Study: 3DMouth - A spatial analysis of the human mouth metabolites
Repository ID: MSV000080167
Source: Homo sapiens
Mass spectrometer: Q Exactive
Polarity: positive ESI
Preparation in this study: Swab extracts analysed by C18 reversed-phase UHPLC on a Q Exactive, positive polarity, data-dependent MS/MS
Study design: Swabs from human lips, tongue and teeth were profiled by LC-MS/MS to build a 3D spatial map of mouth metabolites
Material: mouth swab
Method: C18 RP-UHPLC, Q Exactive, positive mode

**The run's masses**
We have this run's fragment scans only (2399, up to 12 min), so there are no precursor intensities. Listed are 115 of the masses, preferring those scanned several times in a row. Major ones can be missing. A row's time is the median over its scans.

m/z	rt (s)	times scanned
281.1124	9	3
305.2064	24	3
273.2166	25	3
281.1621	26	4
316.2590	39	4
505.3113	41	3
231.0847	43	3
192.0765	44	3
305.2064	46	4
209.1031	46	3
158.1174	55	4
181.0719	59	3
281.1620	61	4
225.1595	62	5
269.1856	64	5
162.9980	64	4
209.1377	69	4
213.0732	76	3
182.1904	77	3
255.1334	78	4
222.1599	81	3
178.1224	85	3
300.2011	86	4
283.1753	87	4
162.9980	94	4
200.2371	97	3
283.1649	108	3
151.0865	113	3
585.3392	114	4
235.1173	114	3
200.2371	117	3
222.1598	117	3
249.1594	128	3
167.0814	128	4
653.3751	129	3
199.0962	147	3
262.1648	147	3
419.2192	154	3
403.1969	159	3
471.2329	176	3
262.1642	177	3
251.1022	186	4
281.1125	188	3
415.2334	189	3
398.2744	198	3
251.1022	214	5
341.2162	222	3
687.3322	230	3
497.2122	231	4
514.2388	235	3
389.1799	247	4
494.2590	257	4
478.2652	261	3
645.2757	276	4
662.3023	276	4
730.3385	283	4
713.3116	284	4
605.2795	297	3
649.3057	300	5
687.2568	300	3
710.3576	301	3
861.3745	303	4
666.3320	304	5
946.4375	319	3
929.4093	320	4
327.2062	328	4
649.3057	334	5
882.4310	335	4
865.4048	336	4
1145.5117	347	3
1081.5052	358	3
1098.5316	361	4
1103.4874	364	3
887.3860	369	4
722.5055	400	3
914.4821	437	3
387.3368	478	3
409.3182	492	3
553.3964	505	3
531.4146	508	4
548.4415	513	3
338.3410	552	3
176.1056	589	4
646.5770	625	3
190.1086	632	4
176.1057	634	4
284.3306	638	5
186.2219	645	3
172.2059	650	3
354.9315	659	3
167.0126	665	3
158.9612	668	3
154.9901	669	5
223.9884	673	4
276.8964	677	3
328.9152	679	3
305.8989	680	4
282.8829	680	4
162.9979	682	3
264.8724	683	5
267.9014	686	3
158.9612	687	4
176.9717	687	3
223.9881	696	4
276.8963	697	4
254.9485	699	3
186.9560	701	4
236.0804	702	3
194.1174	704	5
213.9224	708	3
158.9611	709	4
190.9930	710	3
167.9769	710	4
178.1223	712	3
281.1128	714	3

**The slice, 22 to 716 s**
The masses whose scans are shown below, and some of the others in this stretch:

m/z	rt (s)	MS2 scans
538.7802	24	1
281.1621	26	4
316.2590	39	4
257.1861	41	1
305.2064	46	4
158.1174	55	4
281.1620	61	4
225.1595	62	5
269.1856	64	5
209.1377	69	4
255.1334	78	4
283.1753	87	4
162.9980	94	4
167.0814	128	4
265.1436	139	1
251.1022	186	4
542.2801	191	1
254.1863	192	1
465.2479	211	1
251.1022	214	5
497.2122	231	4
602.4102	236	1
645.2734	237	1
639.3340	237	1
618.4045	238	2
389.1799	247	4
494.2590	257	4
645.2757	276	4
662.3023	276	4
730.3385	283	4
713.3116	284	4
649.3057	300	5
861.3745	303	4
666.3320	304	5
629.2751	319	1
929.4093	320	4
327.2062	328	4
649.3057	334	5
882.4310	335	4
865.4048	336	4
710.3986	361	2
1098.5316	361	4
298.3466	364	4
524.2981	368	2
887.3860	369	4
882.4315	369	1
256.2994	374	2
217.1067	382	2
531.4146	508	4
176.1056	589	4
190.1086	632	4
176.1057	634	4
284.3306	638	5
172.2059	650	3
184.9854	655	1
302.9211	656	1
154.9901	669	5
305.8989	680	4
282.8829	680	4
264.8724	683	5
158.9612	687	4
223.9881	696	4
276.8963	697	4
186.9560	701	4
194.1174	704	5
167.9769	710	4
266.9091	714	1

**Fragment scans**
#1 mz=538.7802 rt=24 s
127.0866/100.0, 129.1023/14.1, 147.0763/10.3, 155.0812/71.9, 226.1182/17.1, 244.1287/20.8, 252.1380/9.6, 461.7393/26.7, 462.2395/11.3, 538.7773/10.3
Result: Unknown.

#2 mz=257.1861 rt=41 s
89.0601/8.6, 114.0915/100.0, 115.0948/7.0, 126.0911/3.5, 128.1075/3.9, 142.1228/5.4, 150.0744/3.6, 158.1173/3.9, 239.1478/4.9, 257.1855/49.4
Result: Ion C13H25N2O3+, likely [M+H]+ of C13H24N2O3; structure open. Confidence 0.87.
Fragment ions:
257.1855 C13H25N2O3+ precursor
142.1228 C8H16NO+ (C5H9NO2 lost)
114.0915 C6H12NO+ (C7H13NO2 lost)

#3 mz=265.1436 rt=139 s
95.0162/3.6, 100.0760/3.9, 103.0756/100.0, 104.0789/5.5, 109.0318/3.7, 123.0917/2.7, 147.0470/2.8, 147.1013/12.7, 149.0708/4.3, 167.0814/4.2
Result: The ion is C15H21O4+. Confidence 0.92.
Fragment ions:
147.1013 C7H15O3+ (C8H6O lost)
103.0756 C5H11O2+ (C10H10O2 lost)

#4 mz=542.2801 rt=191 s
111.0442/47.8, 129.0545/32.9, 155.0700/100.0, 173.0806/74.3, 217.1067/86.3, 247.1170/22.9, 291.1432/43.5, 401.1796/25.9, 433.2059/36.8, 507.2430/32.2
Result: Ion C23H44NO13+, likely [M+NH4]+ of C23H40O13; structure open. Confidence 1.00.
Fragment ions:
507.2430 C23H39O12+ (H2O + NH3 lost)
433.2059 C20H33O10+
291.1432 C13H23O7+
247.1170 C11H19O6+
217.1067 C10H17O5+
173.0806 C8H13O4+
129.0545 C6H9O3+
111.0442 C6H7O2+

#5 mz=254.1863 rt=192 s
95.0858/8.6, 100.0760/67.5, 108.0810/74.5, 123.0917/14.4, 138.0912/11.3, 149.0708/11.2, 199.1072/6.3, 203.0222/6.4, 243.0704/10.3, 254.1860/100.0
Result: Ranked ion formulas (unconfirmed): C13H24N3O2+, score 0.15.

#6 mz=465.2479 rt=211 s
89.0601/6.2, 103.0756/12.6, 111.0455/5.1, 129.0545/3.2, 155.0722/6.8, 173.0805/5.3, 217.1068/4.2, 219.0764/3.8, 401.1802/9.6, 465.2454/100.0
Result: Ion C20H42KO9+, likely [M+K]+ of C20H42O9; structure open. Another ion of the same compound would help confirm this. Confidence 0.87.
Fragment ions:
465.2454 C20H42KO9+ precursor
219.0764 C11H16KO2+
217.1068 C10H17O5+
173.0805 C8H13O4+
129.0545 C6H9O3+
111.0455 C6H7O2+
103.0756 C5H11O2+
89.0601 C4H9O2+

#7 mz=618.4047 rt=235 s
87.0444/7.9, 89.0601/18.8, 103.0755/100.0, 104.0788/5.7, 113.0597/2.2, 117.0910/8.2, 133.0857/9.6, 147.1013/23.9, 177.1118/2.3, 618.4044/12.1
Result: [M+NH4]+ of C28H56O13; best candidate, uncertain: C=CCOCCOCCOCCOCCOCCOCCOCCOCCOCCOCCOCCOCCOC. Confidence 0.56. Likely class: Organooxygen compounds.
Chance of each structure for C28H56O13 [M+NH4]+:
C=CCOCCOCCOCCOCCOCCOCCOCCOCCOCCOCCOCCOCCOC: 0.56
COCCOCCOCCOCCOCCOCCOCCOCCOCCOCCOCCOC1CCCCO1: 0.05
C=COCCCOCCOCCOCCOCCOCCOCCOCCOCCOCCOCCOCCOC: 0.03
other: 0.36
Fragment ions:
618.4044 C28H60NO13+ precursor
147.1013 C7H15O3+
133.0857 C6H13O3+
117.0910 C6H13O2+
103.0755 C5H11O2+
89.0601 C4H9O2+
87.0444 C4H7O2+

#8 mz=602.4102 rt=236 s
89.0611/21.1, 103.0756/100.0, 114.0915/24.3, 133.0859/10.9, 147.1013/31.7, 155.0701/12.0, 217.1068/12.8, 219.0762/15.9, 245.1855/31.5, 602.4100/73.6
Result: Ion formula probably C28H60NO12+. A better scan would help confirm this. Confidence 0.87.
Fragment ions:
602.4100 C28H60NO12+ precursor
217.1068 C10H17O5+
147.1013 C7H15O3+
133.0859 C6H13O3+
103.0756 C5H11O2+
89.0611 C4H9O2+

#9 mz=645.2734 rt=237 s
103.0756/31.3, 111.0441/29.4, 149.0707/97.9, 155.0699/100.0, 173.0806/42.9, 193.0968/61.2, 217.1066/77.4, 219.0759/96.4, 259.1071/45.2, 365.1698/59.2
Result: Ion formula probably C28H46NaO15+. Another ion of the same compound would help confirm this. Confidence 0.51.
Fragment ions:
111.0441 C6H7O2+
103.0756 C5H11O2+

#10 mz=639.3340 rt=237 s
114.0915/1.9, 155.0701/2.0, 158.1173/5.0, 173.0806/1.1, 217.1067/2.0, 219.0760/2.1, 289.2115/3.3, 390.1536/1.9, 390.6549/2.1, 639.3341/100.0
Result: Comes out with scan 7, and the two masses fit one molecule, C28H56O13, as [M+NH4]+ there and [M+K]+ here. So this ion is probably C28H56KO13+.

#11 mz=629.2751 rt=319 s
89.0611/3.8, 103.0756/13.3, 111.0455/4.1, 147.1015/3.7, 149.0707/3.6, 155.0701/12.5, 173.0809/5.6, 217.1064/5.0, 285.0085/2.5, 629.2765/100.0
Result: Ion C28H46NaO14+, likely [M+Na]+ of C28H46O14; structure open. Another ion of the same compound would help confirm this. Confidence 0.90.
Fragment ions:
629.2765 C28H46NaO14+ precursor
147.1015 C7H15O3+
111.0455 C6H7O2+
103.0756 C5H11O2+
89.0611 C4H9O2+

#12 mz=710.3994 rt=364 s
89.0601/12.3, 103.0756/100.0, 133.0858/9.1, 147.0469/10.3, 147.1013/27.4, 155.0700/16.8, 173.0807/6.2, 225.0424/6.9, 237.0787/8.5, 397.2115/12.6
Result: Ion C41H50F2N7O2+; neutral C41H49F2N7O2, RDBE 20; structure open.
Fragment ions:
173.0807 C9H9N4+
147.0469 C4H5F2N4+
103.0756 C5H11O2+

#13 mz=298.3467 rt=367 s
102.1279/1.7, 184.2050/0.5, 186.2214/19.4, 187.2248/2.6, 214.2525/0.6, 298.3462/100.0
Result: The ion is C20H44N+. Confidence 0.97.
Fragment ions:
298.3462 C20H44N+ precursor
186.2214 C12H28N+ (C8H16 lost)
102.1279 C6H16N+ (C14H28 lost)

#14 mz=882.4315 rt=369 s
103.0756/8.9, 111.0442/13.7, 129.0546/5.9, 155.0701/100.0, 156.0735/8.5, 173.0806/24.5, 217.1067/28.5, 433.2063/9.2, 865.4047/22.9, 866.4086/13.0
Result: Ion C40H68NO20+, likely [M+NH4]+ of C40H64O20; structure open. Confidence 0.92.
Fragment ions:
866.4086 C39H64NO20+ (CH4 lost)
865.4047 C40H65O20+ (NH3 lost)
217.1067 C10H17O5+
173.0806 C8H13O4+
129.0546 C6H9O3+
111.0442 C6H7O2+
103.0756 C5H11O2+

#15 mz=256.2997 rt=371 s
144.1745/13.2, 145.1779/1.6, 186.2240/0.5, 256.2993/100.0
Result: The ion is C17H38N+. Confidence 1.00.
Fragment ions:
256.2993 C17H38N+ precursor
144.1745 C9H22N+ (C8H16 lost)

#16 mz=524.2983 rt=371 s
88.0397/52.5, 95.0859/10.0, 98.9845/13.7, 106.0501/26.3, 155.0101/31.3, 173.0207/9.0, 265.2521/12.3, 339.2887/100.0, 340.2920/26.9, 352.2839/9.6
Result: Level 3: C24H46NO9P | [M+H]+ | LPS 18:1 or isomer. The chain is known only by its carbons and double bonds.
Fragment ions:
352.2839 C21H38NO3+ (C3H9O6P lost)
339.2887 C21H39O3+ (C3H8NO6P lost)
265.2521 C18H33O+
173.0207 C3H10O6P+
155.0101 C3H8O5P+
106.0501 C3H8NO3+
98.9845 H4O4P+
88.0397 C3H6NO2+

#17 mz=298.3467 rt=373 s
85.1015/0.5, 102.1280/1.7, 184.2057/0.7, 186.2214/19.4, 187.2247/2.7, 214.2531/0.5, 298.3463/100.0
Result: The ion is C20H44N+. Confidence 0.97.
Fragment ions:
298.3463 C20H44N+ precursor
186.2214 C12H28N+ (C8H16 lost)
102.1280 C6H16N+ (C14H28 lost)

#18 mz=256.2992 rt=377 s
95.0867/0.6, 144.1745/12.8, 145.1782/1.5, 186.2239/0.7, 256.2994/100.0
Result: The ion is C17H38N+. Confidence 1.00. Likely class: Organonitrogen compounds.
Fragment ions:
256.2994 C17H38N+ precursor
186.2239 C12H28N+ (C5H10 lost)
144.1745 C9H22N+ (C8H16 lost)

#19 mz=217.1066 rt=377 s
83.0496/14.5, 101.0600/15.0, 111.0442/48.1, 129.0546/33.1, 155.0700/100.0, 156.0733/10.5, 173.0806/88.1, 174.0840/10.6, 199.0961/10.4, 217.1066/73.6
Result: The ion is C10H17O5+. Confidence 0.99.
Fragment ions:
217.1066 C10H17O5+ precursor
199.0961 C10H15O4+ (H2O lost)
173.0806 C8H13O4+ (C2H4O lost)
129.0546 C6H9O3+ (C4H8O2 lost)
111.0442 C6H7O2+ (C4H10O3 lost)
101.0600 C5H9O2+ (C5H8O3 lost)
83.0496 C5H7O+ (C5H10O4 lost)

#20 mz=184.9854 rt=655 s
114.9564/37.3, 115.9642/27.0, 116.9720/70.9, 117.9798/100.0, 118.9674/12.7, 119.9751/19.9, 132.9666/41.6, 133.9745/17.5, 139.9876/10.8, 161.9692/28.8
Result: Likely inorganic or metal-containing ion. Confidence 0.80.

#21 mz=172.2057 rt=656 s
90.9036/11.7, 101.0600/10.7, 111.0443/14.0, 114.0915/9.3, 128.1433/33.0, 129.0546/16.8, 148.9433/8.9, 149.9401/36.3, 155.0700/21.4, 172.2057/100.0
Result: Ion C11H26N+, likely [M+H]+ of C11H25N; structure open.

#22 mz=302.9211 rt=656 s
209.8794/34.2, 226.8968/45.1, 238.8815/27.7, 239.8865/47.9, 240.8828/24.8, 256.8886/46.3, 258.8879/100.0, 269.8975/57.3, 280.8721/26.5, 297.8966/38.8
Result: Likely inorganic or metal-containing ion. Confidence 0.80.

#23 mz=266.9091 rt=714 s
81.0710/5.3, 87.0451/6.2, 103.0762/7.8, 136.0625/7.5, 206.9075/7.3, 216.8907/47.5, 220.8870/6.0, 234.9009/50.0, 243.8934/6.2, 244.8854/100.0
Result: Likely inorganic or metal-containing ion. Confidence 0.80.

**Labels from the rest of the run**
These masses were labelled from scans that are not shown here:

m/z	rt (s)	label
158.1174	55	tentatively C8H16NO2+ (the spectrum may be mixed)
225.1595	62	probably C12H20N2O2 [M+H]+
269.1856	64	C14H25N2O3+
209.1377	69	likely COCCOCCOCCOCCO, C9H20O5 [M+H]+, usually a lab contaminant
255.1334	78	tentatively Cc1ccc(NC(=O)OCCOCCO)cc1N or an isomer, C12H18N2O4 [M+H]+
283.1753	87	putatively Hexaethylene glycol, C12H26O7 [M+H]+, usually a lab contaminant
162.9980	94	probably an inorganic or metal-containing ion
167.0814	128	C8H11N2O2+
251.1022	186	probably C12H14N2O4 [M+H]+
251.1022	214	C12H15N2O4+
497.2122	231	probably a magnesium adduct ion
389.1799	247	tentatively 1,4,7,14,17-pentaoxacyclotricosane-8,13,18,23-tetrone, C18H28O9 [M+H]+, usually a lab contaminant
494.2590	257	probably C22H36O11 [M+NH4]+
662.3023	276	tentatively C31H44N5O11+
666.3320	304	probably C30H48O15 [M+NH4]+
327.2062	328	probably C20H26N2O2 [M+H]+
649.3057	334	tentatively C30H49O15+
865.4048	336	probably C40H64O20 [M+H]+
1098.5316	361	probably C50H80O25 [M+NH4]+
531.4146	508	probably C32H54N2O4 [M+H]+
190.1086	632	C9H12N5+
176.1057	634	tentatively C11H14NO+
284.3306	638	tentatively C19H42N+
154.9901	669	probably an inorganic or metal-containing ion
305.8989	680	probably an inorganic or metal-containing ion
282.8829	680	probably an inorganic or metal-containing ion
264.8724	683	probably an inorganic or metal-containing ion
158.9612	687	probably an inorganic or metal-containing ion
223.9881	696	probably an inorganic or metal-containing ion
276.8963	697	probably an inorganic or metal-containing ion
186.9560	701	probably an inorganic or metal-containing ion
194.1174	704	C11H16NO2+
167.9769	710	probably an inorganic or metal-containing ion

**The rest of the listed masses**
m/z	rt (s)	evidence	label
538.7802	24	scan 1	unassigned
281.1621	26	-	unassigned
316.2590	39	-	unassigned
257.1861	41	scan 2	probably C13H24N2O3 [M+H]+
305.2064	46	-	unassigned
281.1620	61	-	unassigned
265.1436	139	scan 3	C15H21O4+
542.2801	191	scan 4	probably C23H40O13 [M+NH4]+
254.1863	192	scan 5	unassigned
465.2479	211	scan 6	probably C20H42O9 [M+K]+
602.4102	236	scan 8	tentatively C28H60NO12+, in a PEG-type series, so probably a contaminant
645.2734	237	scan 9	tentatively C28H46NaO15+
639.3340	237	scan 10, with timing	probably [M+K]+ of the molecule that gives 618.4045 (tentatively C=CCOCCOCCOCCOCCOCCOCCOCCOCCOCCOCCOCCOCCOC), usually a lab contaminant
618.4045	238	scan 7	tentatively C=CCOCCOCCOCCOCCOCCOCCOCCOCCOCCOCCOCCOCCOC, C28H56O13 [M+NH4]+, usually a lab contaminant
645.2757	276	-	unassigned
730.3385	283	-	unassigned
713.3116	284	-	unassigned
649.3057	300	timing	probably [M+H]+ of the molecule that gives 666.3320 (C30H48O15)
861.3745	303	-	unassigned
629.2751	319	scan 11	probably C28H46O14 [M+Na]+
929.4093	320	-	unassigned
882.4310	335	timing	probably [M+NH4]+ of the molecule that gives 865.4048 (C40H64O20)
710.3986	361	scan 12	C41H50F2N7O2+
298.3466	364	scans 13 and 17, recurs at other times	C20H44N+ (perhaps background, or a peak's tail)
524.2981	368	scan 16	tentatively LPS 18:1 or an isomer, C24H46NO9P [M+H]+
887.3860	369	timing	probably [M+Na]+ of the molecule that gives 882.4315 (C40H64O20)
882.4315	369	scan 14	probably C40H64O20 [M+NH4]+
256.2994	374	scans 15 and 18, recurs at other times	C17H38N+ (perhaps background, or a peak's tail)
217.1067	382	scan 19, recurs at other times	C10H17O5+ (perhaps background, or a peak's tail)
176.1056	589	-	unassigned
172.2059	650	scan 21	probably C11H25N [M+H]+
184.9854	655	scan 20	probably an inorganic or metal-containing ion
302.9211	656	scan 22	probably an inorganic or metal-containing ion
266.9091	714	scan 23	probably an inorganic or metal-containing ion

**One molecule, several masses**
- At 238 s, 2 masses probably come from one molecule, tentatively C=CCOCCOCCOCCOCCOCCOCCOCCOCCOCCOCCOCCOCCOC (C28H56O13), usually a lab contaminant: 618.4045 [M+NH4]+ and 639.3340 [M+K]+.
- At 304 s, 2 masses probably come from one molecule, C30H48O15: 666.3320 [M+NH4]+ and 649.3057 [M+H]+.
- At 336 s, 2 masses probably come from one molecule, C40H64O20: 865.4048 [M+H]+ and 882.4310 [M+NH4]+.
- At 369 s, 2 masses probably come from one molecule, C40H64O20: 882.4315 [M+NH4]+ and 887.3860 [M+Na]+.